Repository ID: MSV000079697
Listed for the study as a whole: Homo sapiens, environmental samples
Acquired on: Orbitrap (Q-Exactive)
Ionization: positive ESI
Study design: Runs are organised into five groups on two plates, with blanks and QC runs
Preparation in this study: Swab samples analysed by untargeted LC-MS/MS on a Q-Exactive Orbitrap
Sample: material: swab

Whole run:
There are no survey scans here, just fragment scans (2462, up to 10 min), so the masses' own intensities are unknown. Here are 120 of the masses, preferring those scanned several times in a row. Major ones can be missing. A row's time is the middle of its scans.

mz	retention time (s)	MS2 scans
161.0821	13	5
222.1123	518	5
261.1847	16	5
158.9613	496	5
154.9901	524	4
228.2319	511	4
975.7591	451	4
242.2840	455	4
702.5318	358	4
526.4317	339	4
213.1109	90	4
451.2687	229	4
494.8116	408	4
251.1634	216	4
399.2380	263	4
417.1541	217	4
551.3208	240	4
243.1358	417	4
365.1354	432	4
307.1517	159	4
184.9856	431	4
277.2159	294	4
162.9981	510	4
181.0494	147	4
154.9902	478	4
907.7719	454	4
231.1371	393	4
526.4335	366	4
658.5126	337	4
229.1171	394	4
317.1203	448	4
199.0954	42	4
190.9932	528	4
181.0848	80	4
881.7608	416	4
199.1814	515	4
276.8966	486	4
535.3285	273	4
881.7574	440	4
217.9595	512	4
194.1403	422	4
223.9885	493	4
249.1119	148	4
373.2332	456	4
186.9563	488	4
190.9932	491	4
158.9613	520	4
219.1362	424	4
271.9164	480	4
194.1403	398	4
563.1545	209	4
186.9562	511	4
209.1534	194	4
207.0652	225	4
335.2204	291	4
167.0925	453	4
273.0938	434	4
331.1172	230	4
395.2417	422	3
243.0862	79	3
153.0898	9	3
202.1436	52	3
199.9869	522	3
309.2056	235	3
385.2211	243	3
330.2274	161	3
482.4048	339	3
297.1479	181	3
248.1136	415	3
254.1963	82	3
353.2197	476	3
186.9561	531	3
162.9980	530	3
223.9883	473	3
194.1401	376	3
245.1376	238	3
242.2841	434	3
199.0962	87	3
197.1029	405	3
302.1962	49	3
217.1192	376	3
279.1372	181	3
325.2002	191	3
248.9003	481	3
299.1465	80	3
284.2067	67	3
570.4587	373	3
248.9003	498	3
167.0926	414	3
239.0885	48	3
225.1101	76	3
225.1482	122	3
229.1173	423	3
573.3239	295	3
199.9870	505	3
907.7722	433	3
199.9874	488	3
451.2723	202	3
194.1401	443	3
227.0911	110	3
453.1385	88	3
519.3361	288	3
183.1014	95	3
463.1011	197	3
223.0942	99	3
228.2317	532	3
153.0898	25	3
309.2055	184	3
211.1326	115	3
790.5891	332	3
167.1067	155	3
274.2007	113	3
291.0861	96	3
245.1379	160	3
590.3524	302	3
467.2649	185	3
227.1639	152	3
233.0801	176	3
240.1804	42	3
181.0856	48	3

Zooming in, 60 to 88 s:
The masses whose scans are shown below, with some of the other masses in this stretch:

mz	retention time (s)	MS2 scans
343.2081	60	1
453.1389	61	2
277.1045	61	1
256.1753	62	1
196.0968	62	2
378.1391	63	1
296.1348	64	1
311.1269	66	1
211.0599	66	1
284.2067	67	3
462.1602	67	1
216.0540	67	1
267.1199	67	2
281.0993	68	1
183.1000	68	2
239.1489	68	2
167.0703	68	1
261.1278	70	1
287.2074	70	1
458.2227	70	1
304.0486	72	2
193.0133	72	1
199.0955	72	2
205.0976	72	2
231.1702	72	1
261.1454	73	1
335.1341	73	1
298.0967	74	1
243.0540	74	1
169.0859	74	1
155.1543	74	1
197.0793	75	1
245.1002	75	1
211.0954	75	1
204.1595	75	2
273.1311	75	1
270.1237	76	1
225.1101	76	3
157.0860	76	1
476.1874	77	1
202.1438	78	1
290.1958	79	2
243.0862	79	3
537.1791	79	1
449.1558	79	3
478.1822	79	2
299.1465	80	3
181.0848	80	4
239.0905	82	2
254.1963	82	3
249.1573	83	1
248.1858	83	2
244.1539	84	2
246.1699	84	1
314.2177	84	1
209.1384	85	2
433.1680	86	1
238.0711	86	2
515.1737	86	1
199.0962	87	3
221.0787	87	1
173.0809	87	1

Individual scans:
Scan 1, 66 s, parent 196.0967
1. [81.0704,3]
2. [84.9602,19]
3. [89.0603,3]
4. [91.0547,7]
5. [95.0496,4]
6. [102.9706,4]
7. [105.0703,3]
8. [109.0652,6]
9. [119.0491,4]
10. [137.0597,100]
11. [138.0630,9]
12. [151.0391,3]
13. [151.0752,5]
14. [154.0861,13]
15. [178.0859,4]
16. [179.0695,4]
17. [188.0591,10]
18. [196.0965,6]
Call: Likely formula C10H13NO3 ([M+H]+, ion C10H14NO3+). (p = 0.98).
Candidates, with the chance of each:
  42% N-Acetyldopamine, CC(=O)NCCc1ccc(O)c(O)c1 as [M+H]+
  3% 2,3-dihydro-1-benzofuran-5-yl acetate, CC(=O)Oc1ccc2c(c1)CCO2 as [M+NH4]+
  55% other
Assigned peaks:
  91.0547 = C7H7+
  95.0496 = C6H7O+
  109.0652 = C7H9O+ (loss of C3H5NO2)
  119.0491 = C8H7O+ (loss of C2H7NO2)
  137.0597 = C8H9O2+ (loss of C2H5NO)
  151.0752 = C9H11O2+ (loss of CH3NO)
  154.0861 = C8H12NO2+ (loss of C2H2O)
  196.0965 = C10H14NO3+ precursor

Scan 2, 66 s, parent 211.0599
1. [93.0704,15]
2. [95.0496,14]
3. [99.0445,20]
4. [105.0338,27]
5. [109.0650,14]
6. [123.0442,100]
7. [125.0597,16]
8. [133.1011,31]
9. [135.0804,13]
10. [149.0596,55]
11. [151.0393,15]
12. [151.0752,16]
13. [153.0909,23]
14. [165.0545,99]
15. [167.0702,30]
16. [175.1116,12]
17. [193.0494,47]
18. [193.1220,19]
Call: Likely formula C10H10O5 ([M+H]+, ion C10H11O5+). (p = 1.00).
Candidates for C10H10O5 [M+H]+, with the chance of each:
  14% Vanilpyruvic acid, COc1cc(CC(=O)C(=O)O)ccc1O
  86% other
Assigned peaks:
  93.0704 = C7H9+
  95.0496 = C6H7O+
  99.0445 = C5H7O2+
  105.0338 = C7H5O+
  109.0650 = C7H9O+
  123.0442 = C7H7O2+ (loss of C3H4O3)
  125.0597 = C7H9O2+ (loss of C3H2O3)
  149.0596 = C9H9O2+ (loss of CH2O3)
  151.0393 = C8H7O3+ (loss of C2H4O2)
  165.0545 = C9H9O3+ (loss of CH2O2)
  167.0702 = C9H11O3+ (loss of CO2)
  193.0494 = C10H9O4+ (loss of H2O)

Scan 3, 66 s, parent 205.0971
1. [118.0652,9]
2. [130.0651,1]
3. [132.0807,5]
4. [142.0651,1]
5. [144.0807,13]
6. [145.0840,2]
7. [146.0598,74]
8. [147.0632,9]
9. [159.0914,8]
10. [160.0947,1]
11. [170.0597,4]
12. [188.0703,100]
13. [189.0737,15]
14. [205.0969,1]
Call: [M+H]+ of Tryptophan (C11H12N2O2); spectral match. NC(Cc1c[nH]c2ccccc12)C(=O)O The spectrum does not separate it from O=C(O)CNCc1c[nH]c2ccccc12. Class: Organoheterocyclic compounds / Indoles and derivatives.
Assigned peaks:
  118.0652 = C8H8N+ (loss of C3H5NO2)
  130.0651 = C9H8N+ (loss of C2H5NO2)
  132.0807 = C9H10N+ (loss of C2H3NO2)
  142.0651 = C10H8N+ (loss of CH5NO2)
  144.0807 = C10H10N+ (loss of CH3NO2)
  146.0598 = C9H8NO+ (loss of C2H5NO)
  159.0914 = C10H11N2+ (loss of CH2O2)
  170.0597 = C11H8NO+ (loss of H2O + NH3)
  188.0703 = C11H10NO2+ (loss of NH3)
  205.0969 = C11H13N2O2+ precursor

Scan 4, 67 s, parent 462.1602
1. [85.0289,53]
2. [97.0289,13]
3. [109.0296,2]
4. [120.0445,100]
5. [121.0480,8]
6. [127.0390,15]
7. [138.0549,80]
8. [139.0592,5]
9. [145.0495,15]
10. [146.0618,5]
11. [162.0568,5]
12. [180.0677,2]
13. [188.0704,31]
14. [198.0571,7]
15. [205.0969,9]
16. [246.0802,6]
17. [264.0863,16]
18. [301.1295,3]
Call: Likely formula C19H27NO12 ([M+H]+, ion C19H28NO12+). (p = 0.97). Class: Benzene and substituted derivatives.
Assigned peaks:
  85.0289 = C4H5O2+
  97.0289 = C5H5O2+
  120.0445 = C7H6NO+
  127.0390 = C6H7O3+
  138.0549 = C7H8NO2+
  145.0495 = C6H9O4+
  188.0704 = C11H10NO2+
  264.0863 = C13H14NO5+

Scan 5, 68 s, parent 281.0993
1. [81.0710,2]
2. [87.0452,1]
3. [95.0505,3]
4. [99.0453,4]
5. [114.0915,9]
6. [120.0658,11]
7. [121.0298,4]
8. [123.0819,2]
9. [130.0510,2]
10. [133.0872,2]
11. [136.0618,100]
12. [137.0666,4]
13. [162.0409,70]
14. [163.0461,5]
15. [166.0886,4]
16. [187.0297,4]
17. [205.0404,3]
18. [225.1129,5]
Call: [M+H]+ of C10H12N6O4; best candidate, uncertain: 3-hydroxy-2-(7H-purin-6-ylcarbamoylamino)butanoic acid, CC(O)C(NC(=O)Nc1ncnc2nc[nH]c12)C(=O)O. (p = 0.63).
Candidates for C10H12N6O4 [M+H]+, with the chance of each:
  63% 3-hydroxy-2-(7H-purin-6-ylcarbamoylamino)butanoic acid, CC(O)C(NC(=O)Nc1ncnc2nc[nH]c12)C(=O)O
  37% other
Assigned peaks:
  120.0658 = C4H10NO3+
  136.0618 = C5H6N5+
  162.0409 = C6H4N5O+

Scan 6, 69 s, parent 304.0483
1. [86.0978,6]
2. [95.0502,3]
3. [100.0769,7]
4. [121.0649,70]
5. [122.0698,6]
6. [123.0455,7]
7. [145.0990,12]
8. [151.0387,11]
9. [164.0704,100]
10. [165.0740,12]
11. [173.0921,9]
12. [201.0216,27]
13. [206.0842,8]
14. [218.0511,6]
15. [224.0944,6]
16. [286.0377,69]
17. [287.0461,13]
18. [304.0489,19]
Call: Losses from the precursor: H2O to 286.0377. Ranked ion formulas (unconfirmed): C11H14NO7S+, score 0.54; C14H11ClN3O3+, score 0.33. Top candidate: [M+H]+ of C11H13NO7S. Assuming C11H14NO7S+: fragments: 286.0377 C11H12NO6S+, 201.0216 C8H9O4S+, 164.0704 C9H10NO2+, 151.0387 C8H7O3+, 121.0649 C8H9O+.

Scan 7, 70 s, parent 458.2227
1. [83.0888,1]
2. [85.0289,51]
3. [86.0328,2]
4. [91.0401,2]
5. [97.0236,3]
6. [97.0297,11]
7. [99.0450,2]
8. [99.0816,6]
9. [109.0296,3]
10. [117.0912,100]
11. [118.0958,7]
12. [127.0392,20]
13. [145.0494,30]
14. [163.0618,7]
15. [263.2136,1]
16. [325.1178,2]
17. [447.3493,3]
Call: Likely formula C18H32O12 ([M+NH4]+, ion C18H36NO12+). (p = 0.97).
Assigned peaks:
  85.0289 = C4H5O2+
  117.0912 = C6H13O2+
  127.0392 = C6H7O3+
  145.0494 = C6H9O4+

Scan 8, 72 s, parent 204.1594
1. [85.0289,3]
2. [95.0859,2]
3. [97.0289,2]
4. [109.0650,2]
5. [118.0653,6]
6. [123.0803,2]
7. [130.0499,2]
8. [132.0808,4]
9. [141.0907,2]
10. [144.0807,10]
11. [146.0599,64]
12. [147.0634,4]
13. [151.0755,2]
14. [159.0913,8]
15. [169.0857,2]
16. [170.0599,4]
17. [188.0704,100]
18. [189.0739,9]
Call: Best ion formula, uncertain: C10H22NO3+. A better scan would help confirm this. Some main peaks are unassigned, so the spectrum may be mixed.

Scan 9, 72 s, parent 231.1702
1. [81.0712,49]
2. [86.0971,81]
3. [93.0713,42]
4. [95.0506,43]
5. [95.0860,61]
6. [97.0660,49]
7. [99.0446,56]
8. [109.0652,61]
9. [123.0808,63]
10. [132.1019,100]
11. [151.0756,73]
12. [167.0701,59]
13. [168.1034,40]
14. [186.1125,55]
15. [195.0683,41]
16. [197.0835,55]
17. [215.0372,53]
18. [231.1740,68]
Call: Best ion formula, uncertain: C11H23N2O3+.

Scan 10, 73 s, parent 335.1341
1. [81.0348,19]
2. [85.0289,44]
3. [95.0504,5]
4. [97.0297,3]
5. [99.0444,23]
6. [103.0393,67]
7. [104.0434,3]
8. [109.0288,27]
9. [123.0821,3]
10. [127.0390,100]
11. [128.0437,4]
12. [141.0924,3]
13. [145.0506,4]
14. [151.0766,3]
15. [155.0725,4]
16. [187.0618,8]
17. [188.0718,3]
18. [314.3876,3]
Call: Likely formula C14H22O9 ([M+H]+, ion C14H23O9+). (p = 0.76).
Assigned peaks:
  85.0289 = C4H5O2+
  99.0444 = C5H7O2+
  103.0393 = C4H7O3+
  109.0288 = C6H5O2+
  127.0390 = C6H7O3+
  145.0506 = C6H9O4+

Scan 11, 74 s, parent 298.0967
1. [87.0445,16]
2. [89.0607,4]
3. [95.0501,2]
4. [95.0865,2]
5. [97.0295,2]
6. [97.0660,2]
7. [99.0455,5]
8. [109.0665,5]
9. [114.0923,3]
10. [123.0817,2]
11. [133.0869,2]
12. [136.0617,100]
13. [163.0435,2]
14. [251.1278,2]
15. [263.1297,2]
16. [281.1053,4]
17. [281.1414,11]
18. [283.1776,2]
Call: Likely 5'-methylthioadenosine, CSCC1OC(n2cnc3c(N)ncnc32)C(O)C1O (C11H15N5O3S, [M+H]+). A better scan would help confirm this. (p = 0.85).
Candidates for C11H15N5O3S [M+H]+, with the chance of each:
  85% 5'-methylthioadenosine, CSCC1OC(n2cnc3c(N)ncnc32)C(O)C1O
  15% other
Assigned peaks:
  87.0445 = C4H7O2+
  136.0617 = C5H6N5+ protonated adenine

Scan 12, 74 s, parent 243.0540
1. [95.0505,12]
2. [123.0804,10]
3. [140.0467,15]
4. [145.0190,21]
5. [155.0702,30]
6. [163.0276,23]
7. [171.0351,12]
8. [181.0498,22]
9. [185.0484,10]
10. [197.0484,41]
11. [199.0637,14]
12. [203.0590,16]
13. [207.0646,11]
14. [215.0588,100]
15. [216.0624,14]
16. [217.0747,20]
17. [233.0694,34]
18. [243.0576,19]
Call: Elutes with scan 3, and the two masses fit one molecule, C11H12N2O2, as [M+H]+ there and [M+K]+ here. From this scan alone: Losses from the precursor: CO to 215.0588, CO2 to 199.0637, CH2O2 to 197.0484. By mass alone: 155.0702 C8H11O3+.

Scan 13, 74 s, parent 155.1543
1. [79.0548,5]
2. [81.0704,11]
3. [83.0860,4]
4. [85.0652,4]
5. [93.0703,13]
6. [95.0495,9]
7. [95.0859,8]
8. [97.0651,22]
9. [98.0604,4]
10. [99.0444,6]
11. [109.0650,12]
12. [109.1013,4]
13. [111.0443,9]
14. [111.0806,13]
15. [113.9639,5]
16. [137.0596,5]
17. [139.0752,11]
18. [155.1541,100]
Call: By mass alone: 109.1013 C8H13+, 95.0859 C7H11+, 83.0860 C6H11+, 81.0704 C6H9+.

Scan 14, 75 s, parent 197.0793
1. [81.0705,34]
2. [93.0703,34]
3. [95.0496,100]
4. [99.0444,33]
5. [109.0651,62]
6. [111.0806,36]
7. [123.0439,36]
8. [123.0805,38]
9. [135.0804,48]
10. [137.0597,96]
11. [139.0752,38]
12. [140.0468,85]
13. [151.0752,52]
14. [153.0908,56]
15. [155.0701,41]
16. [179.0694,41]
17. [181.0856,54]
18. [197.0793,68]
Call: Losses from the precursor: H2O to 179.0694, C2H2O to 155.0701, CO2 to 153.0908, CH2O2 to 151.0752. By mass alone: 155.0701 C8H11O3+, 123.0439 C7H7O2+, 111.0806 C7H11O+, 109.0651 C7H9O+, 99.0444 C5H7O2+, 95.0496 C6H7O+, 81.0705 C6H9+.

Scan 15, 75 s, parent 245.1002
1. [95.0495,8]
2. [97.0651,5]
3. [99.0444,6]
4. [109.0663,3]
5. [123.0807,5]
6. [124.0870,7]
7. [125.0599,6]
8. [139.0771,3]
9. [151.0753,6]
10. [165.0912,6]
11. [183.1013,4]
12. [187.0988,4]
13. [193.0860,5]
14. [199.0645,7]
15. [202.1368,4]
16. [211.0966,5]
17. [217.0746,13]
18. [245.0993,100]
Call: The ion is C9H18NaO6+. This ion alone may not settle the call.

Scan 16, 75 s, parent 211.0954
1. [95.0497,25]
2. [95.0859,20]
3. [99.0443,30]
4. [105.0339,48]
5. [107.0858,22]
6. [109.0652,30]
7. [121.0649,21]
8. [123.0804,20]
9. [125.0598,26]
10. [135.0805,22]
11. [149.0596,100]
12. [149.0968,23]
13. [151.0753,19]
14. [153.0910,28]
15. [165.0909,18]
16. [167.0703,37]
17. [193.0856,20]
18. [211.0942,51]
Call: Losses from the precursor: H2O to 193.0856, CH2O2 to 165.0909, C2H4O2 to 151.0753. By mass alone: 149.0968 C10H13O+, 125.0598 C7H9O2+, 121.0649 C8H9O+, 109.0652 C7H9O+, 107.0858 C8H11+, 99.0443 C5H7O2+, 95.0859 C7H11+, 95.0497 C6H7O+.

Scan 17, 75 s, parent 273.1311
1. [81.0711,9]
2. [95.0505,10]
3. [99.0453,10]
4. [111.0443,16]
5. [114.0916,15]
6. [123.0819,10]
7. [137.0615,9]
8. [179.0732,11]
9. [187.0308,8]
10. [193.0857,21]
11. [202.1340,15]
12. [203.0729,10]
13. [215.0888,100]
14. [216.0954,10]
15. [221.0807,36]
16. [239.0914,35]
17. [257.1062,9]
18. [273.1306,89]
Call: Best ion formula, uncertain: C11H22NaO6+. This ion alone may not settle the call.

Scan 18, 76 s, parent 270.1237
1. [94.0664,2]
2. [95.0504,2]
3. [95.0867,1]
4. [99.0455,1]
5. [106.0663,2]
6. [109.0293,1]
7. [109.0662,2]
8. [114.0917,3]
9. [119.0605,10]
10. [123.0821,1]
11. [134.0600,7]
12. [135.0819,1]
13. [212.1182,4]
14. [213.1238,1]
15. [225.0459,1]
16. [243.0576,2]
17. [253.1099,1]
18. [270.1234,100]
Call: Likely formula C15H15N3O2 ([M+H]+, ion C15H16N3O2+). (p = 0.78).
Assigned peaks:
  109.0293 = C6H5O2+
  119.0605 = C7H7N2+
  134.0600 = C8H8NO+
  212.1182 = C13H14N3+ (loss of C2H2O2)
  270.1234 = C15H16N3O2+ precursor

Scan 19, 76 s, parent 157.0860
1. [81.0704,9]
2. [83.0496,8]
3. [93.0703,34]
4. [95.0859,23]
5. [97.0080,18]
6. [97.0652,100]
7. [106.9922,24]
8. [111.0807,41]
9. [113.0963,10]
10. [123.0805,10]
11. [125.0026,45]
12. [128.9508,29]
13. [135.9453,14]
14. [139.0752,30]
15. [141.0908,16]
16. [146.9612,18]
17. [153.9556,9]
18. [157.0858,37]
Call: Likely formula C8H12O3 ([M+H]+, ion C8H13O3+). (p = 0.90).
Assigned peaks:
  81.0704 = C6H9+ (loss of C2H4O3)
  83.0496 = C5H7O+ (loss of C3H6O2)
  93.0703 = C7H9+ (loss of CH2O2 + H2O)
  95.0859 = C7H11+ (loss of CH2O3)
  97.0652 = C6H9O+ (loss of C2H4O2)
  111.0807 = C7H11O+ (loss of CH2O2)
  113.0963 = C7H13O+ (loss of CO2)
  139.0752 = C8H11O2+ (loss of H2O)
  157.0858 = C8H13O3+ precursor

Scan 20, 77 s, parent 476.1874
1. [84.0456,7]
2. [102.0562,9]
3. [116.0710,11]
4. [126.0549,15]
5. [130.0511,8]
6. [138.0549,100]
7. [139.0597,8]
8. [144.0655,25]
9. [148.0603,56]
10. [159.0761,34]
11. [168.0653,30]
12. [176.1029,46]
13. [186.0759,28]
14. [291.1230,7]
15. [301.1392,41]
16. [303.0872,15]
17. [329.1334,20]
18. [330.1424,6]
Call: Tentative: (anNAM)-Ae (C19H29N3O11, [M+H]+), CC(=O)NC1C2OCC(O2)C(O)C1OC(C)C(=O)NC(C)C(=O)NC(CCC(=O)O)C(=O)O, or a close isomer. Compound class: Carboxylic acids and derivatives.
Assigned peaks:
  116.0710 = C5H10NO2+
  126.0549 = C6H8NO2+
  138.0549 = C7H8NO2+
  144.0655 = C6H10NO3+
  148.0603 = C5H10NO4+
  168.0653 = C8H10NO3+
  186.0759 = C8H12NO4+
  301.1392 = C13H21N2O6+

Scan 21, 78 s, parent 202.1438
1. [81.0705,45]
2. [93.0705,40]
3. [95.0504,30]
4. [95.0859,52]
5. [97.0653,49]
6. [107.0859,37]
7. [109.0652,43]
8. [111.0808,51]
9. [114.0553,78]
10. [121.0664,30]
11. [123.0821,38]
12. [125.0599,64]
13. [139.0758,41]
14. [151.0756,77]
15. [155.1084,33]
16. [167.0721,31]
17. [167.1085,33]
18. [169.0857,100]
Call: Best ion formula, uncertain: C10H20NO3+.

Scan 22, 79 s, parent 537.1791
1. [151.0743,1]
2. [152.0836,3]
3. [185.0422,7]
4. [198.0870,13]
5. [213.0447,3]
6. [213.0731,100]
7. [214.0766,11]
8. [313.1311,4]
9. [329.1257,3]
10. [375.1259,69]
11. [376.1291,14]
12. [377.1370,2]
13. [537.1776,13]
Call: Best ion formula, uncertain: C20H34NaO15+. (p = 0.61).
Assigned peaks:
  185.0422 = C6H10NaO5+
  213.0731 = C8H14NaO5+
  375.1259 = C14H24NaO10+
  537.1776 = C20H34NaO15+ precursor

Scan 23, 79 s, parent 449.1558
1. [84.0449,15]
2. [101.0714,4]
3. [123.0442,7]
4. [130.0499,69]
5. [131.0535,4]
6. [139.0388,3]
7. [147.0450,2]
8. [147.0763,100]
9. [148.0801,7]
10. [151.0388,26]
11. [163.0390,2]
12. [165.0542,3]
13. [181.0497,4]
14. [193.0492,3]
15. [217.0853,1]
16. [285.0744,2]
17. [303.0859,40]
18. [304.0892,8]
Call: Likely formula C21H24N2O9 ([M+H]+, ion C21H25N2O9+). (p = 0.88).
Candidates for C21H24N2O9 [M+H]+, with the chance of each:
  15% NC(=O)CCC(NCc1c(O)cc(O)c2c1OC(c1ccc(O)c(O)c1)C(O)C2)C(=O)O (in silico)
  85% other
Assigned peaks:
  84.0449 = C4H6NO+
  123.0442 = C7H7O2+
  130.0499 = C5H8NO3+
  147.0763 = C5H11N2O3+
  151.0388 = C8H7O3+
  303.0859 = C16H15O6+

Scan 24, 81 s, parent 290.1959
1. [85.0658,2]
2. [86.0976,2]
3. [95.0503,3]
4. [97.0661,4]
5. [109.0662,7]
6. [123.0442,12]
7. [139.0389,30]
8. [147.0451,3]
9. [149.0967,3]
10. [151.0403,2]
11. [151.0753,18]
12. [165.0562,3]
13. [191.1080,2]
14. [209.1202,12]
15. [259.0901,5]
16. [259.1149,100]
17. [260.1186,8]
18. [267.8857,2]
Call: No annotation.

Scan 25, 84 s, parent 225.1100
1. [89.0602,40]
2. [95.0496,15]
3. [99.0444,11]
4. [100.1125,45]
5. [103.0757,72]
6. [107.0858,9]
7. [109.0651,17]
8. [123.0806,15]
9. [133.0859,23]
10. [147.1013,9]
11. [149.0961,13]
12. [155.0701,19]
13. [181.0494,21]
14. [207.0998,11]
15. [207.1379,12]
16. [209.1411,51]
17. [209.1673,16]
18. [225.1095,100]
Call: Likely formula C10H18O4 ([M+Na]+, ion C10H18NaO4+). (p = 0.76).
Assigned peaks:
  89.0602 = C4H9O2+
  95.0496 = C6H7O+
  99.0444 = C5H7O2+
  103.0757 = C5H11O2+
  107.0858 = C8H11+
  109.0651 = C7H9O+
  133.0859 = C6H13O3+ (loss of C4H5NaO)
  147.1013 = C7H15O3+ (loss of C3H3NaO)
  149.0961 = C10H13O+
  155.0701 = C8H11O3+
  207.0998 = C10H16NaO3+ (loss of H2O)
  225.1095 = C10H18NaO4+ precursor

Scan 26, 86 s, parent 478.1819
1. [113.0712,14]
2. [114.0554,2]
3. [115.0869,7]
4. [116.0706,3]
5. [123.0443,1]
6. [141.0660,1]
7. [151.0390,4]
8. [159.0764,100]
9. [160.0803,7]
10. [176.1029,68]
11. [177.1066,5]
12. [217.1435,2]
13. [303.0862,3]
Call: Ranked ion formulas (unconfirmed): C22H28N3O9+, score 0.60. Top candidate: [M+H]+ of C22H27N3O9. Assuming C22H28N3O9+: peaks explained: 176.1029 C6H14N3O3+, 159.0764 C6H11N2O3+, 151.0390 C8H7O3+, 115.0869 C5H11N2O+, 113.0712 C5H9N2O+.

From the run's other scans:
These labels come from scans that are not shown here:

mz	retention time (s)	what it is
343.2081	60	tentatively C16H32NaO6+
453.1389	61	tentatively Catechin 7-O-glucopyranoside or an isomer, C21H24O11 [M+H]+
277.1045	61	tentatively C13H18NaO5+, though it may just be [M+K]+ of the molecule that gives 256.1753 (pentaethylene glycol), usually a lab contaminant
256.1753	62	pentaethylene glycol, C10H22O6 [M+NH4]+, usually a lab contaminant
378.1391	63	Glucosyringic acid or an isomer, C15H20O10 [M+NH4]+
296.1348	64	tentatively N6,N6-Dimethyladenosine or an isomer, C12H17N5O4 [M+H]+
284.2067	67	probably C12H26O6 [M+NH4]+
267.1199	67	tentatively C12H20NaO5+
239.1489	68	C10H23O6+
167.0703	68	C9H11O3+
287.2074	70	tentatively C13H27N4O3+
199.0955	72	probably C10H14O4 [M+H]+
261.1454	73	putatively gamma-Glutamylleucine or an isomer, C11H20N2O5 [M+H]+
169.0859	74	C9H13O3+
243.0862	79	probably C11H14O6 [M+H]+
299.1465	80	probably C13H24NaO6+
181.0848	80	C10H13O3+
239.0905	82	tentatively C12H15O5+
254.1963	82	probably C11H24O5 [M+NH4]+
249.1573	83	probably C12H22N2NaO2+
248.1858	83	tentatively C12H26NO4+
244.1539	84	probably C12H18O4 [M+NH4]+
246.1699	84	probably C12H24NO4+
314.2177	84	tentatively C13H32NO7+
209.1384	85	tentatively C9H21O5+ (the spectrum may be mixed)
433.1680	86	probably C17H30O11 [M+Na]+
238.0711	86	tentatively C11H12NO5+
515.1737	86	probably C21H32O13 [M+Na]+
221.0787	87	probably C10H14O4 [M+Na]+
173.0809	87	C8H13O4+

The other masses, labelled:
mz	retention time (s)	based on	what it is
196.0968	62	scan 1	probably C10H13NO3 [M+H]+
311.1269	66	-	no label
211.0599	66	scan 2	probably C10H10O5 [M+H]+
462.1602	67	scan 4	probably C19H27NO12 [M+H]+
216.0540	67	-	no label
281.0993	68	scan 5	tentatively 3-hydroxy-2-(7H-purin-6-ylcarbamoylamino)butanoic acid, C10H12N6O4 [M+H]+
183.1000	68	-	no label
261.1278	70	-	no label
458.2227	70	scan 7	probably C18H32O12 [M+NH4]+
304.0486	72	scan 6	no label
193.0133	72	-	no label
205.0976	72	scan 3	putatively Tryptophan or an isomer, C11H12N2O2 [M+H]+
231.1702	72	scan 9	tentatively C11H23N2O3+
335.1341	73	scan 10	probably C14H22O9 [M+H]+
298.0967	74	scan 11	likely 5'-methylthioadenosine, C11H15N5O3S [M+H]+
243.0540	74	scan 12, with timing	probably [M+K]+ of the molecule that gives 205.0976 (putatively Tryptophan or an isomer)
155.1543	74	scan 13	no label
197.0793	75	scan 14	no label
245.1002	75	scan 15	probably C9H18NaO6+
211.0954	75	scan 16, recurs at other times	no label (perhaps background, or a peak's tail)
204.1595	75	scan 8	tentatively C10H22NO3+ (the spectrum may be mixed)
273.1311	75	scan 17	tentatively C11H22NaO6+
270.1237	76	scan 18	probably C15H15N3O2 [M+H]+
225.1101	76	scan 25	probably C10H18O4 [M+Na]+
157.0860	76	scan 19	probably C8H12O3 [M+H]+
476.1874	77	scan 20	tentatively (anNAM)-Ae or an isomer, C19H29N3O11 [M+H]+
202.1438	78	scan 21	tentatively C10H20NO3+
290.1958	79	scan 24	no label
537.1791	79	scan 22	tentatively C20H34NaO15+
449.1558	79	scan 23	probably C21H24N2O9 [M+H]+
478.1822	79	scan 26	no label
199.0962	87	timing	probably [M+H]+ of the molecule that gives 221.0787 (C10H14O4)

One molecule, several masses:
- At 72 s, 2 masses probably come from one molecule, putatively Tryptophan or an isomer (C11H12N2O2): 205.0976 [M+H]+ and 243.0540 [M+K]+.
- At 87 s, 2 masses probably come from one molecule, C10H14O4: 221.0787 [M+Na]+ and 199.0962 [M+H]+.